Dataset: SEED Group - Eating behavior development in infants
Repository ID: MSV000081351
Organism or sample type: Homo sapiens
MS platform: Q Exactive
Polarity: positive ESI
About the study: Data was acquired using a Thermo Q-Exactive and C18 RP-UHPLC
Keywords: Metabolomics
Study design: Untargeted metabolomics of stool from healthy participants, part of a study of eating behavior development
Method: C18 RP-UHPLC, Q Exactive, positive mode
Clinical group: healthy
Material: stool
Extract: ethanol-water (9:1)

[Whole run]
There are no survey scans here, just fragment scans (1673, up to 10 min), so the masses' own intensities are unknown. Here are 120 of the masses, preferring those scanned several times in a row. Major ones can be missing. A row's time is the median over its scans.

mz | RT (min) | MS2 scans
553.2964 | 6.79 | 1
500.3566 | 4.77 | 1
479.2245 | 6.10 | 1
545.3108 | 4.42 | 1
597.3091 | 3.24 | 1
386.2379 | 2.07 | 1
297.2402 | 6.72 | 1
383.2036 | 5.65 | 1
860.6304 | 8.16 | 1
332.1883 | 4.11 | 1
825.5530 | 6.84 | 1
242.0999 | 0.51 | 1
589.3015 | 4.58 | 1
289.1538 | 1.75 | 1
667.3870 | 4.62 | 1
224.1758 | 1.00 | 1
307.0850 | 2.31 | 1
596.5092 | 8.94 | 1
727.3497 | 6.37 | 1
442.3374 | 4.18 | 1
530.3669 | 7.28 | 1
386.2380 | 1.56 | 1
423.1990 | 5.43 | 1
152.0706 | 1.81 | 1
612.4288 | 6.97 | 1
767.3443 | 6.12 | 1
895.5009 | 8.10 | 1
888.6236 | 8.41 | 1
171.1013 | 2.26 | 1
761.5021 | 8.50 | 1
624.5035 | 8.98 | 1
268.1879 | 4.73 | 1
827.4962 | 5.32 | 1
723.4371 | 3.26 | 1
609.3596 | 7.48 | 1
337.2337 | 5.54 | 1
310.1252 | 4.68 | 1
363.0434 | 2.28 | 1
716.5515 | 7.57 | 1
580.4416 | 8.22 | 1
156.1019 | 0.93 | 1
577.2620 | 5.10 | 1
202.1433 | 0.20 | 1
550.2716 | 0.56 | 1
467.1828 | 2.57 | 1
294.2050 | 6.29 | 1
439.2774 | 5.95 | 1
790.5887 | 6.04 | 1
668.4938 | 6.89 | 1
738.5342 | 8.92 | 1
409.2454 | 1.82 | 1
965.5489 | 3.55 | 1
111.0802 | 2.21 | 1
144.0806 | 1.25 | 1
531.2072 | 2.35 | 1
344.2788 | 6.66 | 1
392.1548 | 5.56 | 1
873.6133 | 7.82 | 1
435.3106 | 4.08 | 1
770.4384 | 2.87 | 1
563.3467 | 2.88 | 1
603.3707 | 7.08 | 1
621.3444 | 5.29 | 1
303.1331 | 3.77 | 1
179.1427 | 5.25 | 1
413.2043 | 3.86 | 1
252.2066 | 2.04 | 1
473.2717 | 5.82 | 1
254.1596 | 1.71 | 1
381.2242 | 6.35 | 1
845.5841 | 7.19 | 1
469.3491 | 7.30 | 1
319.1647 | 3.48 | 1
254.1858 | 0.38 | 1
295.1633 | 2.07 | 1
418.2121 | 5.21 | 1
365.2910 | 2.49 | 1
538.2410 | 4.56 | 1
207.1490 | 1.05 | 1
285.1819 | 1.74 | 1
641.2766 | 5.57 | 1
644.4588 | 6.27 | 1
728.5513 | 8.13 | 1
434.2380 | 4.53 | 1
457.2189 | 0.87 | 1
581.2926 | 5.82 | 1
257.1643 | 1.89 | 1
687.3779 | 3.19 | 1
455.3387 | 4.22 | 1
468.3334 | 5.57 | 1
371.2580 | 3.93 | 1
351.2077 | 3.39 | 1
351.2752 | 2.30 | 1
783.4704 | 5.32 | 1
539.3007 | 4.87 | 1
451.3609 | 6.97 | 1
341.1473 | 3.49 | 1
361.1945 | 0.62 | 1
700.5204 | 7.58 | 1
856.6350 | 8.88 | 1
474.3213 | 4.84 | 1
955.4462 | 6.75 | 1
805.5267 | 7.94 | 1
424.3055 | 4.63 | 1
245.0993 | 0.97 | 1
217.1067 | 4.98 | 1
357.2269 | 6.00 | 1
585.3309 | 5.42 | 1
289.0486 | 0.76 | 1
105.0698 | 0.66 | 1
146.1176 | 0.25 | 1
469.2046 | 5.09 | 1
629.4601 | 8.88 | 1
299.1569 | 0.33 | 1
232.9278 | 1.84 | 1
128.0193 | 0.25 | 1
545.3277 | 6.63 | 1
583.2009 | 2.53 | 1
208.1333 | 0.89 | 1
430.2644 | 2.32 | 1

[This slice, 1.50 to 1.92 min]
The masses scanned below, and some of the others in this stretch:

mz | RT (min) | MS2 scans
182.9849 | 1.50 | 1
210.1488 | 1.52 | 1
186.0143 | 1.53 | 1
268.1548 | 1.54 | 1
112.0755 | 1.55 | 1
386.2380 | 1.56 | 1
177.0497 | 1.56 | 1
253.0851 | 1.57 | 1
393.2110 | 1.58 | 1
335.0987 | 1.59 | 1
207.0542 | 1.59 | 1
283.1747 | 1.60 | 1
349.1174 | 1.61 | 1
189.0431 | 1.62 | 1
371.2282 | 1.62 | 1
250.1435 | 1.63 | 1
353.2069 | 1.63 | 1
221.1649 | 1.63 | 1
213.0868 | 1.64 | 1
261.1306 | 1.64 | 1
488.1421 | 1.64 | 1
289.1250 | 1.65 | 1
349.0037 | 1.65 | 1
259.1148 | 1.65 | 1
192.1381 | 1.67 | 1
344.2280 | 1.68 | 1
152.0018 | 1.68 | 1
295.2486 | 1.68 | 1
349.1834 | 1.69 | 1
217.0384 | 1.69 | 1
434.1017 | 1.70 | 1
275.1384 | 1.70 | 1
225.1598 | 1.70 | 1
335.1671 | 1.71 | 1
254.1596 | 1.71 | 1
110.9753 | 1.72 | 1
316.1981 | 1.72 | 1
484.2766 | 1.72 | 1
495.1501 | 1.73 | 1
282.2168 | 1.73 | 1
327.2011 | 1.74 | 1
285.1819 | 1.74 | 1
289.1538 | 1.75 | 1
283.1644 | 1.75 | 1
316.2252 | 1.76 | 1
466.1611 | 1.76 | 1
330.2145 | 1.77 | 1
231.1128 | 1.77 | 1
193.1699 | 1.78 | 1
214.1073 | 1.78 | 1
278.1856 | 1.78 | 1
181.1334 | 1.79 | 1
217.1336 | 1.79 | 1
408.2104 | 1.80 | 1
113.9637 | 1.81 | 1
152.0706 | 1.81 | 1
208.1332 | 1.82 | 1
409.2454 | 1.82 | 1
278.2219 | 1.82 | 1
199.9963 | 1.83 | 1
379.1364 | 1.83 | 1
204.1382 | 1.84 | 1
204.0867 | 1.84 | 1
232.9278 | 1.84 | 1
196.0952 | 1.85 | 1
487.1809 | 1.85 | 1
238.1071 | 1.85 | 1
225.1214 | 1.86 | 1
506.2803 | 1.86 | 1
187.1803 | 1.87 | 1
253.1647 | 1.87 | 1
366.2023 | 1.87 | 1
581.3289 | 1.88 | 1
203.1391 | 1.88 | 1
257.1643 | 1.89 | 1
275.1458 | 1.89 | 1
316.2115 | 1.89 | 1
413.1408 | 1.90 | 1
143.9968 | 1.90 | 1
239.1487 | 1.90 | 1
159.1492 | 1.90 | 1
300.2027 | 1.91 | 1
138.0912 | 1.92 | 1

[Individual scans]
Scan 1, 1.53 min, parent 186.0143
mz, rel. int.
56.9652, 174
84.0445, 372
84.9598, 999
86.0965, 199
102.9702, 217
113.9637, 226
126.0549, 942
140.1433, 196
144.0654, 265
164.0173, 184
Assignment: No confident match or formula.

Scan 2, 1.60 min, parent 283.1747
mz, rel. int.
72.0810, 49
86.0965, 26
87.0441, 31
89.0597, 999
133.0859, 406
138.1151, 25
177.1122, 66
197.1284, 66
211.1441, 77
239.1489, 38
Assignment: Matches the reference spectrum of Hexaethylene glycol. Formula C12H26O7, ion [M+H]+, structure OCCOCCOCCOCCOCCOCCO. (Organooxygen compounds).
Fragment ions: m/z 87.0441 C4H7O2+ | m/z 89.0597 C4H9O2+ (piece *CCOCCO) | m/z 177.1122 C8H17O4+ (piece *CCOCCOCCOCCO) | m/z 239.1489 C10H23O6+ (C2H4O lost)

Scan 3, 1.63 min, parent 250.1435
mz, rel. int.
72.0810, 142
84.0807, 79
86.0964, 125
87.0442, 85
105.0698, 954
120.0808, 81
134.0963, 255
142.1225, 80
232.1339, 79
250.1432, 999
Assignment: The ion is C14H20NO3+. Estimated probability 0.99.
Fragment ions: m/z 72.0810 C4H10N+ (C10H10O3 lost) | m/z 84.0807 C5H10N+ (C9H10O3 lost) | m/z 86.0964 C5H12N+ (C9H8O3 lost) | m/z 87.0442 C4H7O2+ (C10H13NO lost) | m/z 105.0698 C8H9+ (C6H11NO3 lost) | m/z 120.0808 C8H10N+ (C6H10O3 lost) | m/z 134.0963 C9H12N+ (C5H8O3 lost) | m/z 142.1225 C8H16NO+ (C6H4O2 lost) | m/z 232.1339 C14H18NO2+ (H2O lost) | m/z 250.1432 C14H20NO3+ precursor

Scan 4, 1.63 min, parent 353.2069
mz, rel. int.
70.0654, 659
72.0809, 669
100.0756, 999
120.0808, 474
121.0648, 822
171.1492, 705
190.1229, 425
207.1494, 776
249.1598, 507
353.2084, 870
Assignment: Tentative composition C18H29N2O5+. Estimated probability 0.80.
Fragment ions: m/z 70.0654 C4H8N+ | m/z 72.0809 C4H10N+ | m/z 100.0756 C5H10NO+ | m/z 120.0808 C8H10N+ | m/z 121.0648 C8H9O+ | m/z 171.1492 C9H19N2O+ (C9H10O4 lost) | m/z 190.1229 C12H16NO+ (C6H13NO4 lost) | m/z 207.1494 C12H19N2O+ (C6H10O4 lost) | m/z 249.1598 C14H21N2O2+ (C4H8O3 lost) | m/z 353.2084 C18H29N2O5+ precursor

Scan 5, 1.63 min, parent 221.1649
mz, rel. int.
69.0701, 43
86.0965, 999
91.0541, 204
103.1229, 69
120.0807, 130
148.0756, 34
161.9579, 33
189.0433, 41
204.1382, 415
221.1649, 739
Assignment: C13H21N2O+; most likely C13H20N2O as [M+H]+. No structure assigned. Estimated probability 0.99. Class: Benzene and substituted derivatives.
Chance of each structure for C13H20N2O [M+H]+: N-(5-aminopentyl)-2-phenylacetamide, NCCCCCNC(=O)Cc1ccccc1 (in silico), p=0.23 | not listed, p=0.77
Fragment ions: m/z 69.0701 C5H9+ (C8H12N2O lost) | m/z 86.0965 C5H12N+ (C8H9NO lost) | m/z 91.0541 C7H7+ (C6H14N2O lost) | m/z 103.1229 C5H15N2+ (C8H6O lost) | m/z 120.0807 C8H10N+ (C5H11NO lost) | m/z 204.1382 C13H18NO+ (NH3 lost) | m/z 221.1649 C13H21N2O+ precursor

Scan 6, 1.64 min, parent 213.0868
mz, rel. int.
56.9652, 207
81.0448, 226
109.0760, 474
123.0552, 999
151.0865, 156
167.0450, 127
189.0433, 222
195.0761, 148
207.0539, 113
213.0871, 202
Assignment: C9H13N2O4+; most likely C9H12N2O4 as [M+H]+. No structure assigned. Estimated probability 0.98.
Fragment ions: m/z 81.0448 C4H5N2+ (C5H8O4 lost) | m/z 109.0760 C6H9N2+ (C3H4O4 lost) | m/z 123.0552 C6H7N2O+ (C3H6O3 lost) | m/z 151.0865 C8H11N2O+ (CH2O3 lost) | m/z 167.0450 C7H7N2O3+ (C2H6O lost) | m/z 195.0761 C9H11N2O3+ (H2O lost) | m/z 213.0871 C9H13N2O4+ precursor

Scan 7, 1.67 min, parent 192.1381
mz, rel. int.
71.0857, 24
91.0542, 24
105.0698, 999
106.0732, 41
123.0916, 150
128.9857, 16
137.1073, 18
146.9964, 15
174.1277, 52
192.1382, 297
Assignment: The ion is C12H18NO+. Estimated probability 1.00. Class: Benzene and substituted derivatives.
Fragment ions: m/z 105.0698 C8H9+ (C4H9NO lost) | m/z 174.1277 C12H16N+ (H2O lost) | m/z 192.1382 C12H18NO+ precursor

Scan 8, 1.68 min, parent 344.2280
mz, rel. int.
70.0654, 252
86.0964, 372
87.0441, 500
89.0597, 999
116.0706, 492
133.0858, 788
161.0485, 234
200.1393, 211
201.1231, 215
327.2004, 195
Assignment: The ion is C14H34NO8+. Estimated probability 0.94.
Fragment ions: m/z 87.0441 C4H7O2+ | m/z 89.0597 C4H9O2+ | m/z 327.2004 C14H31O8+ (NH3 lost)

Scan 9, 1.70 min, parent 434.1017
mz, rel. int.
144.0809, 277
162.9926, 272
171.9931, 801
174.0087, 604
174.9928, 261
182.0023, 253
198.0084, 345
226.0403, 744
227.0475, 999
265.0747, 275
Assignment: By mass alone: 144.0809 C10H10N+.

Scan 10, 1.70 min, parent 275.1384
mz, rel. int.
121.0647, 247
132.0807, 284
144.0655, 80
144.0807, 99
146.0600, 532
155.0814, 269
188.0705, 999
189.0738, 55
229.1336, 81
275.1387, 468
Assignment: Reads as calcium adduct ion (CaC9H26NO4Na+). Estimated probability 0.53.

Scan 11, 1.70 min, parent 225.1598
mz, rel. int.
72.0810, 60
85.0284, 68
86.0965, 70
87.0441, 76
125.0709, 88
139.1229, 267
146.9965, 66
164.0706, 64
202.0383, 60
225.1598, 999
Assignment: Tentative composition C12H21N2O2+. Estimated probability 0.57.
Fragment ions: m/z 72.0810 C4H10N+ (C8H11NO2 lost) | m/z 85.0284 C4H5O2+ (C8H16N2 lost) | m/z 86.0965 C5H12N+ (C7H9NO2 lost) | m/z 87.0441 C4H7O2+ (C8H14N2 lost) | m/z 125.0709 C6H9N2O+ (C6H12O lost) | m/z 139.1229 C8H15N2+ (C4H6O2 lost) | m/z 225.1598 C12H21N2O2+ precursor

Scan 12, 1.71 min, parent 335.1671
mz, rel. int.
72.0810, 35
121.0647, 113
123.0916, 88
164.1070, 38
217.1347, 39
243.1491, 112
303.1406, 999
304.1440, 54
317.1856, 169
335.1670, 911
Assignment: C13H28NaO8+; most likely C13H28O8 as [M+Na]+. No structure assigned. This ion alone may not settle the call. Estimated probability 0.72.
Fragment ions: m/z 121.0647 C8H9O+ | m/z 303.1406 C12H24NaO7+ (CH4O lost) | m/z 335.1670 C13H28NaO8+ precursor

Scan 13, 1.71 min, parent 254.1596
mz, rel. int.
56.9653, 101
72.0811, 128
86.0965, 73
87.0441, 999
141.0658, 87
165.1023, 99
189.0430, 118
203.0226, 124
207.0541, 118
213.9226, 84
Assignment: Tentative composition C10H24NO6+. This ion alone may not settle the call. Estimated probability 0.80.
Fragment ions: m/z 87.0441 C4H7O2+

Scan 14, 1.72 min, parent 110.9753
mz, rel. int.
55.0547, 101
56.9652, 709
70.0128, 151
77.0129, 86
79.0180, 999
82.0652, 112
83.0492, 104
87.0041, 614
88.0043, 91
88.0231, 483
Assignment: Unknown.

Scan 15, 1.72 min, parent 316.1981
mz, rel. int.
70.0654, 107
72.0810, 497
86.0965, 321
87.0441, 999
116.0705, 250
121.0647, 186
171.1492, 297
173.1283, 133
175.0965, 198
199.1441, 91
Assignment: By mass alone: 171.1492 C9H19N2O+, 121.0647 C8H9O+, 116.0705 C5H10NO2+, 87.0441 C4H7O2+, 86.0965 C5H12N+, 72.0810 C4H10N+, 70.0654 C4H8N+. Tentative formulas, best first: C13H26N5O4+, score 0.27.

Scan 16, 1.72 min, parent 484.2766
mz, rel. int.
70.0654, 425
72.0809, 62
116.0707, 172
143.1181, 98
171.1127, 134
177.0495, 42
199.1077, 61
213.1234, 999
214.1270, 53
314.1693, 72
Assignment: C22H38N5O7+; most likely C22H37N5O7 as [M+H]+. No structure assigned. Estimated probability 1.00. Class: Polypeptides.
Chance of each structure for C22H37N5O7 [M+H]+: CC(N)C(=O)NC(C(=O)NC(C(=O)N1CCCC1C(=O)N1CCCC1C(=O)O)C(C)O)C(C)C (in silico), p=0.16 | not listed, p=0.84
Fragment ions: m/z 70.0654 C4H8N+ | m/z 72.0809 C4H10N+ | m/z 116.0707 C5H10NO2+ | m/z 143.1181 C7H15N2O+ | m/z 171.1127 C8H15N2O2+ | m/z 199.1077 C9H15N2O3+ | m/z 213.1234 C10H17N2O3+

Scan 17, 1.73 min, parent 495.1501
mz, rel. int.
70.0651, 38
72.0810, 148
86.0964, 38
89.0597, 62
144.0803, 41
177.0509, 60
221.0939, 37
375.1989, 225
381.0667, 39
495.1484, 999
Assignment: By mass alone: 144.0803 C10H10N+, 89.0597 C4H9O2+, 86.0964 C5H12N+, 72.0810 C4H10N+, 70.0651 C4H8N+.

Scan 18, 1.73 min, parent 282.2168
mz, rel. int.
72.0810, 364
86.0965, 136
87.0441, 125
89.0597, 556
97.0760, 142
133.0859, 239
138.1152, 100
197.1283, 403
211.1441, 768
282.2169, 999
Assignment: By mass alone: 97.0760 C5H9N2+, 89.0597 C4H9O2+, 87.0441 C4H7O2+, 86.0965 C5H12N+, 72.0810 C4H10N+.

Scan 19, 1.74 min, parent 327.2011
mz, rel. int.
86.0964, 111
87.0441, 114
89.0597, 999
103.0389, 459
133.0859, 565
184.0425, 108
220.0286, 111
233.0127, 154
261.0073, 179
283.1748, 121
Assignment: By mass alone: 103.0389 C4H7O3+, 89.0597 C4H9O2+, 87.0441 C4H7O2+, 86.0964 C5H12N+.

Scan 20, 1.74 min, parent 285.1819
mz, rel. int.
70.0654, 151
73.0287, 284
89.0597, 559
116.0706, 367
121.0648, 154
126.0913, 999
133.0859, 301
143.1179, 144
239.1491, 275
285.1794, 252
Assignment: Tentative composition C14H25N2O4+. Estimated probability 0.51.
Fragment ions: m/z 70.0654 C4H8N+ | m/z 73.0287 C3H5O2+ | m/z 116.0706 C5H10NO2+ (C9H15NO2 lost) | m/z 121.0648 C8H9O+ (C6H16N2O3 lost) | m/z 126.0913 C7H12NO+ (C7H13NO3 lost) | m/z 143.1179 C7H15N2O+ (C7H10O3 lost) | m/z 285.1794 C14H25N2O4+ precursor

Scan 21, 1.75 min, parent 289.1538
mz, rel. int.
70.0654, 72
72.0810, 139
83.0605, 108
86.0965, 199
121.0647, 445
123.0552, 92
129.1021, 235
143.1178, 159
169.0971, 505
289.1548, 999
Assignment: Tentative formulas, best first: C16H21N2O3+, score 0.75. If right, neutral C16H20N2O3, [M+H]+. Under C16H21N2O3+: assigned product ions: 169.0971 C8H13N2O2+, 143.1178 C7H15N2O+, 129.1021 C6H13N2O+, 123.0552 C6H7N2O+, 121.0647 C8H9O+, 86.0965 C5H12N+, 83.0605 C4H7N2+, 72.0810 C4H10N+, 70.0654 C4H8N+.

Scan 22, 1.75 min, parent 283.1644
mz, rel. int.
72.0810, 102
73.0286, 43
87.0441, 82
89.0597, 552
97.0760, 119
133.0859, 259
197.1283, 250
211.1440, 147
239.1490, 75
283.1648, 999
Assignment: Tentative formulas, best first: C14H23N2O4+, score 0.53. If right, neutral C14H22N2O4, [M+H]+. Under C14H23N2O4+: peaks explained: 211.1440 C11H19N2O2+, 197.1283 C10H17N2O2+, 97.0760 C5H9N2+, 87.0441 C4H7O2+, 73.0286 C3H5O2+, 72.0810 C4H10N+.

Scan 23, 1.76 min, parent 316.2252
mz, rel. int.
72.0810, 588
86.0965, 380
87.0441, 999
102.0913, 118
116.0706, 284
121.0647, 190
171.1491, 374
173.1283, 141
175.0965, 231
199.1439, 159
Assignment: By mass alone: 116.0706 C5H10NO2+, 102.0913 C5H12NO+, 87.0441 C4H7O2+, 86.0965 C5H12N+, 72.0810 C4H10N+.

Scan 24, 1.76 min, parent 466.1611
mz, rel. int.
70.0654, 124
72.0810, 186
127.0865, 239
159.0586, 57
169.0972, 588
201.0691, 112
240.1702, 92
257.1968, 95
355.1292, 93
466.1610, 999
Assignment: Tentative formulas, best first: C24H24N3O7+, score 0.52; C25H28N3O2S2+, score 0.13; C19H29N3NaO7S+, score 0.10. If right, neutral C24H23N3O7, [M+H]+. Under C24H24N3O7+: assigned product ions: 355.1292 C19H19N2O5+, 201.0691 C16H9+, 169.0972 C8H13N2O2+, 127.0865 C6H11N2O+, 72.0810 C4H10N+, 70.0654 C4H8N+.

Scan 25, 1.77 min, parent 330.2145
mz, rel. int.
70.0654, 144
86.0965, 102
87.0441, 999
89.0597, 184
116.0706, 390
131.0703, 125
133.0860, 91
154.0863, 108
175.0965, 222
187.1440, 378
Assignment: By mass alone: 154.0863 C8H12NO2+, 116.0706 C5H10NO2+, 89.0597 C4H9O2+, 87.0441 C4H7O2+, 86.0965 C5H12N+, 70.0654 C4H8N+.

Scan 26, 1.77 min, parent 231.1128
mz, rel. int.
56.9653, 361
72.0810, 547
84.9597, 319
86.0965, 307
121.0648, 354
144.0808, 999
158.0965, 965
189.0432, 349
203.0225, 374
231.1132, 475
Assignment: [M+H]+ of C13H14N2O2, probably Tetrahydroharman-3-carboxylic acid, CC1NC(C(=O)O)Cc2c1[nH]c1ccccc21. Estimated probability 0.76.
Chance of each structure for C13H14N2O2 [M+H]+: Tetrahydroharman-3-carboxylic acid, CC1NC(C(=O)O)Cc2c1[nH]c1ccccc21, p=0.76 | CC1NCC(C(=O)O)c2c1[nH]c1ccccc21, p=0.06 | CC1c2c([nH]c3ccccc23)CNC1C(=O)O, p=0.04 | not listed, p=0.14
Fragment ions: m/z 72.0810 C4H10N+ (C9H5NO2 lost) | m/z 121.0648 C8H9O+ (C5H6N2O lost) | m/z 144.0808 C10H10N+ (C3H5NO2 lost) | m/z 158.0965 C11H12N+ (C2H3NO2 lost) | m/z 231.1132 C13H15N2O2+ precursor

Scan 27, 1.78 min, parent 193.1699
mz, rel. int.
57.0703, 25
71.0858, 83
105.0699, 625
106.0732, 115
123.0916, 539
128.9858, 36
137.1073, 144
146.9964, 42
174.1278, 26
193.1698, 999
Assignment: The ion is C12H21N2+. Estimated probability 0.99.
Fragment ions: m/z 71.0858 C5H11+ (C7H10N2 lost) | m/z 105.0699 C8H9+ (C4H12N2 lost) | m/z 123.0916 C7H11N2+ (C5H10 lost) | m/z 137.1073 C8H13N2+ (C4H8 lost) | m/z 193.1698 C12H21N2+ precursor

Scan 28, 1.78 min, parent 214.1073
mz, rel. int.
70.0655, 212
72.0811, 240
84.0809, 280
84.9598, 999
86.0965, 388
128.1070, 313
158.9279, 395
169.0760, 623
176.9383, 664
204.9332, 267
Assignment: Tentative composition C10H16NO4+. Some main peaks are unassigned, so the spectrum may be mixed.

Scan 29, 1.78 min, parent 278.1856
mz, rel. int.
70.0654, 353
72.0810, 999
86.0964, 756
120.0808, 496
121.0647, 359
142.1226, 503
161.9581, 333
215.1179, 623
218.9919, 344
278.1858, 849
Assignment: Tentative composition C15H24N3O2+. A better scan would help confirm this. Estimated probability 0.81.
Fragment ions: m/z 70.0654 C4H8N+ | m/z 72.0810 C4H10N+ | m/z 86.0964 C5H12N+ (C10H12N2O2 lost) | m/z 120.0808 C8H10N+ (C7H14N2O2 lost) | m/z 121.0647 C8H9O+ (C7H15N3O lost) | m/z 142.1226 C8H16NO+ (C7H8N2O lost) | m/z 215.1179 C13H15N2O+ | m/z 278.1858 C15H24N3O2+ precursor

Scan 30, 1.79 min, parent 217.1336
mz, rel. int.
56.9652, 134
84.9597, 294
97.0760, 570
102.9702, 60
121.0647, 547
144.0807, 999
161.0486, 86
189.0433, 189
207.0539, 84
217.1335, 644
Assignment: Tentative composition C13H17N2O+. A better scan would help confirm this. Estimated probability 0.69.
Fragment ions: m/z 97.0760 C5H9N2+ (C8H8O lost) | m/z 121.0647 C8H9O+ (C5H8N2 lost) | m/z 144.0807 C10H10N+ (C3H7NO lost) | m/z 217.1335 C13H17N2O+ precursor

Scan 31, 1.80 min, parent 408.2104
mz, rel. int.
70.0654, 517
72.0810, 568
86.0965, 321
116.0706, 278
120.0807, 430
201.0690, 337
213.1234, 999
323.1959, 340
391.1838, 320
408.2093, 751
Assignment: Tentative composition C18H31N3NaO6+. This ion alone may not settle the call. Estimated probability 0.73.
Fragment ions: m/z 70.0654 C4H8N+ | m/z 72.0810 C4H10N+ | m/z 86.0965 C5H12N+ | m/z 116.0706 C5H10NO2+ | m/z 120.0807 C8H10N+ | m/z 201.0690 C16H9+ | m/z 213.1234 C10H17N2O3+ (C8H14NNaO3 lost) | m/z 323.1959 C17H27N2O4+ (CH4NNaO2 lost) | m/z 391.1838 C18H28N2NaO6+ (NH3 lost) | m/z 408.2093 C18H31N3NaO6+ precursor

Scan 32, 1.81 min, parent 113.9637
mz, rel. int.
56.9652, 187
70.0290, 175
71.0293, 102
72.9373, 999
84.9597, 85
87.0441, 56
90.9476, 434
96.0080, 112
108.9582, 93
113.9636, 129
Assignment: Reads as iron adduct ion (FeC2H4NO+). Estimated probability 0.97.

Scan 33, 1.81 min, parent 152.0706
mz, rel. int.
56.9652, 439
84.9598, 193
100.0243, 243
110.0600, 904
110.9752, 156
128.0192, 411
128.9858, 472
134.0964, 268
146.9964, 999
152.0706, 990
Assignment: C8H10NO2+; most likely C8H9NO2 as [M+H]+. No structure assigned. Some main peaks are unassigned, so the spectrum may be mixed.

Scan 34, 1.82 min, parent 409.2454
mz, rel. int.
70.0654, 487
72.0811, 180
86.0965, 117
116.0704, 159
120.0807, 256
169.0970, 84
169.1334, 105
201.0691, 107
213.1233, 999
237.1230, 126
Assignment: C20H33N4O5+; most likely C20H32N4O5 as [M+H]+. No structure assigned. Estimated probability 0.96.
Chance of each structure for C20H32N4O5 [M+H]+: CC(C)C(N)C(=O)N1CCCC1C(=O)N1CCCC1C(=O)N1CCCC1C(=O)O (in silico), p=0.08 | CC(C)C(NC(=O)C1CCCN1)C(=O)N1CCCC1C(=O)N1CCCC1C(=O)O (in silico), p=0.07 | not listed, p=0.85
Fragment ions: m/z 70.0654 C4H8N+ | m/z 72.0811 C4H10N+ | m/z 86.0965 C5H12N+ | m/z 116.0704 C5H10NO2+ | m/z 120.0807 C8H10N+ | m/z 169.0970 C8H13N2O2+ | m/z 169.1334 C9H17N2O+ | m/z 201.0691 C16H9+ | m/z 213.1233 C10H17N2O3+ (C10H16N2O2 lost) | m/z 237.1230 C12H17N2O3+ (C8H16N2O2 lost)

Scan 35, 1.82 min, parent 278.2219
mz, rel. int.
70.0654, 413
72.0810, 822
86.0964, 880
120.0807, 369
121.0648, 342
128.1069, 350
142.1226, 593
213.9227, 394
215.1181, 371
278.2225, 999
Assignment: By mass alone: 142.1226 C8H16NO+, 128.1069 C7H14NO+, 121.0648 C8H9O+, 120.0807 C8H10N+, 86.0964 C5H12N+, 72.0810 C4H10N+, 70.0654 C4H8N+. Tentative formulas, best first: C16H28N3O+, score 0.10.

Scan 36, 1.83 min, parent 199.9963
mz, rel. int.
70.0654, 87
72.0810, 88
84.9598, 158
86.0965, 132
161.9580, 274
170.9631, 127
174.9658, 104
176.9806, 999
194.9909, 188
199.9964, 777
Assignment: Likely inorganic or metal-containing ion. Estimated probability 0.80.

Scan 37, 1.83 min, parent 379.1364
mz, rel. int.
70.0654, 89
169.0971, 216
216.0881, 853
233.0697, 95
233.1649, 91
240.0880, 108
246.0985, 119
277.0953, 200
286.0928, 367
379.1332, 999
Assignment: By mass alone: 169.0971 C8H13N2O2+, 70.0654 C4H8N+.

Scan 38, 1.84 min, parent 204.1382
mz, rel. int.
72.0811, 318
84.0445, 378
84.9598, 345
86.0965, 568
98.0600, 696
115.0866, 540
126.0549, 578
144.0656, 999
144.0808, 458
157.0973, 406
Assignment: Tentative composition C13H18NO+.

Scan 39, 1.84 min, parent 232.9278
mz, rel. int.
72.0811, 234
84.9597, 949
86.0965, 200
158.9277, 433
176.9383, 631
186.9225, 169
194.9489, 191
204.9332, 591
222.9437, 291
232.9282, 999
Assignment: Likely inorganic or metal-containing ion. Estimated probability 0.80.

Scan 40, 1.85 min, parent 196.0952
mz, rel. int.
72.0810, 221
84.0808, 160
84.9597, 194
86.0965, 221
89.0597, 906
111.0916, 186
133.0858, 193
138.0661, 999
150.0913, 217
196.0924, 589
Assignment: Tentative composition C8H15NNaO3+. This ion alone may not settle the call.

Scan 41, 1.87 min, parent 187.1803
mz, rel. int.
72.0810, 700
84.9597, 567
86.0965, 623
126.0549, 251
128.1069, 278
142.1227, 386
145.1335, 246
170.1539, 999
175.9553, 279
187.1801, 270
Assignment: Level 3: C10H22N2O | [M+H]+ | putrescine-C6:0 or isomer | CCCCCC(=O)NCCCCN.
Fragment ions: m/z 72.0810 C4H10N+ (C6H13NO lost) | m/z 86.0965 C5H12N+ (C5H11NO lost) | m/z 128.1069 C7H14NO+ (C3H9N lost) | m/z 142.1227 C8H16NO+ (C2H7N lost) | m/z 145.1335 C7H17N2O+ (C3H6 lost) | m/z 170.1539 C10H20NO+ (NH3 lost) | m/z 187.1801 C10H23N2O+ precursor

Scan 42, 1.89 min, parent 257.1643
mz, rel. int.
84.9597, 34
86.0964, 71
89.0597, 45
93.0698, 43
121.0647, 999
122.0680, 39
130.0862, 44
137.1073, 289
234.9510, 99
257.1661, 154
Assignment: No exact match. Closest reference: FA 8:2;O amide of tyramine ([M+H-H2O]+ 258.1489), shifted by -0.9840 (+HN -O). That gives C16H21N2O+. The scaffold is a hypothesis.
Fragment ions: m/z 93.0698 C7H9+ (C9H12N2O lost) | m/z 121.0647 C8H9O+ (C8H12N2 lost) | m/z 137.1073 C8H13N2+ (C8H8O lost) | m/z 257.1661 C16H21N2O+ precursor

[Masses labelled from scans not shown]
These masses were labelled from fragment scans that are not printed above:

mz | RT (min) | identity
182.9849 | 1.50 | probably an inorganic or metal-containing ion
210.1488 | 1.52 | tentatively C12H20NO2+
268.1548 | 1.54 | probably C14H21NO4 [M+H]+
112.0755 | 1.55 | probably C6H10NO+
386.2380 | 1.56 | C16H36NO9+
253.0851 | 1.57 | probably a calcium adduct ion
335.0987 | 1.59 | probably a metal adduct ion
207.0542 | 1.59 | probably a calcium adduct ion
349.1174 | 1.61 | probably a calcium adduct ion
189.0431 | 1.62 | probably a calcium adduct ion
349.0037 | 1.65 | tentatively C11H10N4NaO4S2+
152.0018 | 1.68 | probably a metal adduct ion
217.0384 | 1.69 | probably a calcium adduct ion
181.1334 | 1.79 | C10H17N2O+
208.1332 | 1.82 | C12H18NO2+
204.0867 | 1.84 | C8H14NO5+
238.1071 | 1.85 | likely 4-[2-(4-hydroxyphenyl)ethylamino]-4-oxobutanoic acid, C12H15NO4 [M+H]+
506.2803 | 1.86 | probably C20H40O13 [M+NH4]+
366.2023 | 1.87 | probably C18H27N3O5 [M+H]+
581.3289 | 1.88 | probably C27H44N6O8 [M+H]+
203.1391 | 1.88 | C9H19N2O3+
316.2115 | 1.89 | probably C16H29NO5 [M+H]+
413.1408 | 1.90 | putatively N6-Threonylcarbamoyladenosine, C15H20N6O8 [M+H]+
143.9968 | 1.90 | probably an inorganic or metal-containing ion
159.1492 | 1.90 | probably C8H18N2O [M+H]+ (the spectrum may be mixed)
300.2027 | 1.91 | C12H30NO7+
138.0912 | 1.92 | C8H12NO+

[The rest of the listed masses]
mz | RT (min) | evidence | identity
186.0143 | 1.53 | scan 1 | not assigned
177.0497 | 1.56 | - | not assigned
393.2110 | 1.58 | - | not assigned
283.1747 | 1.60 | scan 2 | putatively Hexaethylene glycol, C12H26O7 [M+H]+, usually a lab contaminant
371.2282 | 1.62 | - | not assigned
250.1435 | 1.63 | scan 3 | C14H20NO3+
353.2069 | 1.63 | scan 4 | tentatively C18H29N2O5+
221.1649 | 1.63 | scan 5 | probably C13H20N2O [M+H]+
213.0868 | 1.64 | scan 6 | probably C9H12N2O4 [M+H]+
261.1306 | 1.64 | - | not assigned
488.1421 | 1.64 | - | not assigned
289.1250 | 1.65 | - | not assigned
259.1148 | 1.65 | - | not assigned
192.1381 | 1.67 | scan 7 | C12H18NO+
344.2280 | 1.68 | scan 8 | C14H34NO8+
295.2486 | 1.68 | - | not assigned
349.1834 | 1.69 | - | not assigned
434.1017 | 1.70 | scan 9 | not assigned
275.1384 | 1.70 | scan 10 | probably a calcium adduct ion
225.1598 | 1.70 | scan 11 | tentatively C12H21N2O2+
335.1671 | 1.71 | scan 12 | probably C13H28O8 [M+Na]+
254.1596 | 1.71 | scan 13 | tentatively C10H24NO6+
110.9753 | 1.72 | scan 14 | not assigned
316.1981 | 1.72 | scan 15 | not assigned
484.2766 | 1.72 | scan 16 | probably C22H37N5O7 [M+H]+
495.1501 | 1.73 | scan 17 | not assigned
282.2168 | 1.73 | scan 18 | not assigned
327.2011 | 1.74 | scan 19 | not assigned
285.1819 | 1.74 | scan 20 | tentatively C14H25N2O4+
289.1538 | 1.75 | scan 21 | not assigned
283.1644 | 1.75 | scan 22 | not assigned
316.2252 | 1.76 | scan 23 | not assigned
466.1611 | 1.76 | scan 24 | not assigned
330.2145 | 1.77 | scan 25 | not assigned
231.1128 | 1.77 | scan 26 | likely Tetrahydroharman-3-carboxylic acid, C13H14N2O2 [M+H]+
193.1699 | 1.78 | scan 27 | C12H21N2+
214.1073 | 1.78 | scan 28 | tentatively C10H16NO4+ (the spectrum may be mixed)
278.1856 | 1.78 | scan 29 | tentatively C15H24N3O2+
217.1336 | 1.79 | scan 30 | tentatively C13H17N2O+
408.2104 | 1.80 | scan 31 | tentatively C18H31N3NaO6+
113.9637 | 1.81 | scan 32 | probably an iron adduct ion
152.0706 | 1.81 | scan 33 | probably C8H9NO2 [M+H]+ (the spectrum may be mixed)
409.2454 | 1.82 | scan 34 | probably C20H32N4O5 [M+H]+
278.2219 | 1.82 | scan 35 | not assigned
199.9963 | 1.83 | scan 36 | probably an inorganic or metal-containing ion
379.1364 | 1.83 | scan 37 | not assigned
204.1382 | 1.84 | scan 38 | tentatively C13H18NO+
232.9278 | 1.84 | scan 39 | probably an inorganic or metal-containing ion
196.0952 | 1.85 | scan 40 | tentatively C8H15NNaO3+
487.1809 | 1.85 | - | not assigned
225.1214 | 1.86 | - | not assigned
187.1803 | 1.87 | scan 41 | tentatively putrescine-C6:0 or an isomer, C10H22N2O [M+H]+
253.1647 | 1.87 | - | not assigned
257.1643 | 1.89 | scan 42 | C16H21N2O+
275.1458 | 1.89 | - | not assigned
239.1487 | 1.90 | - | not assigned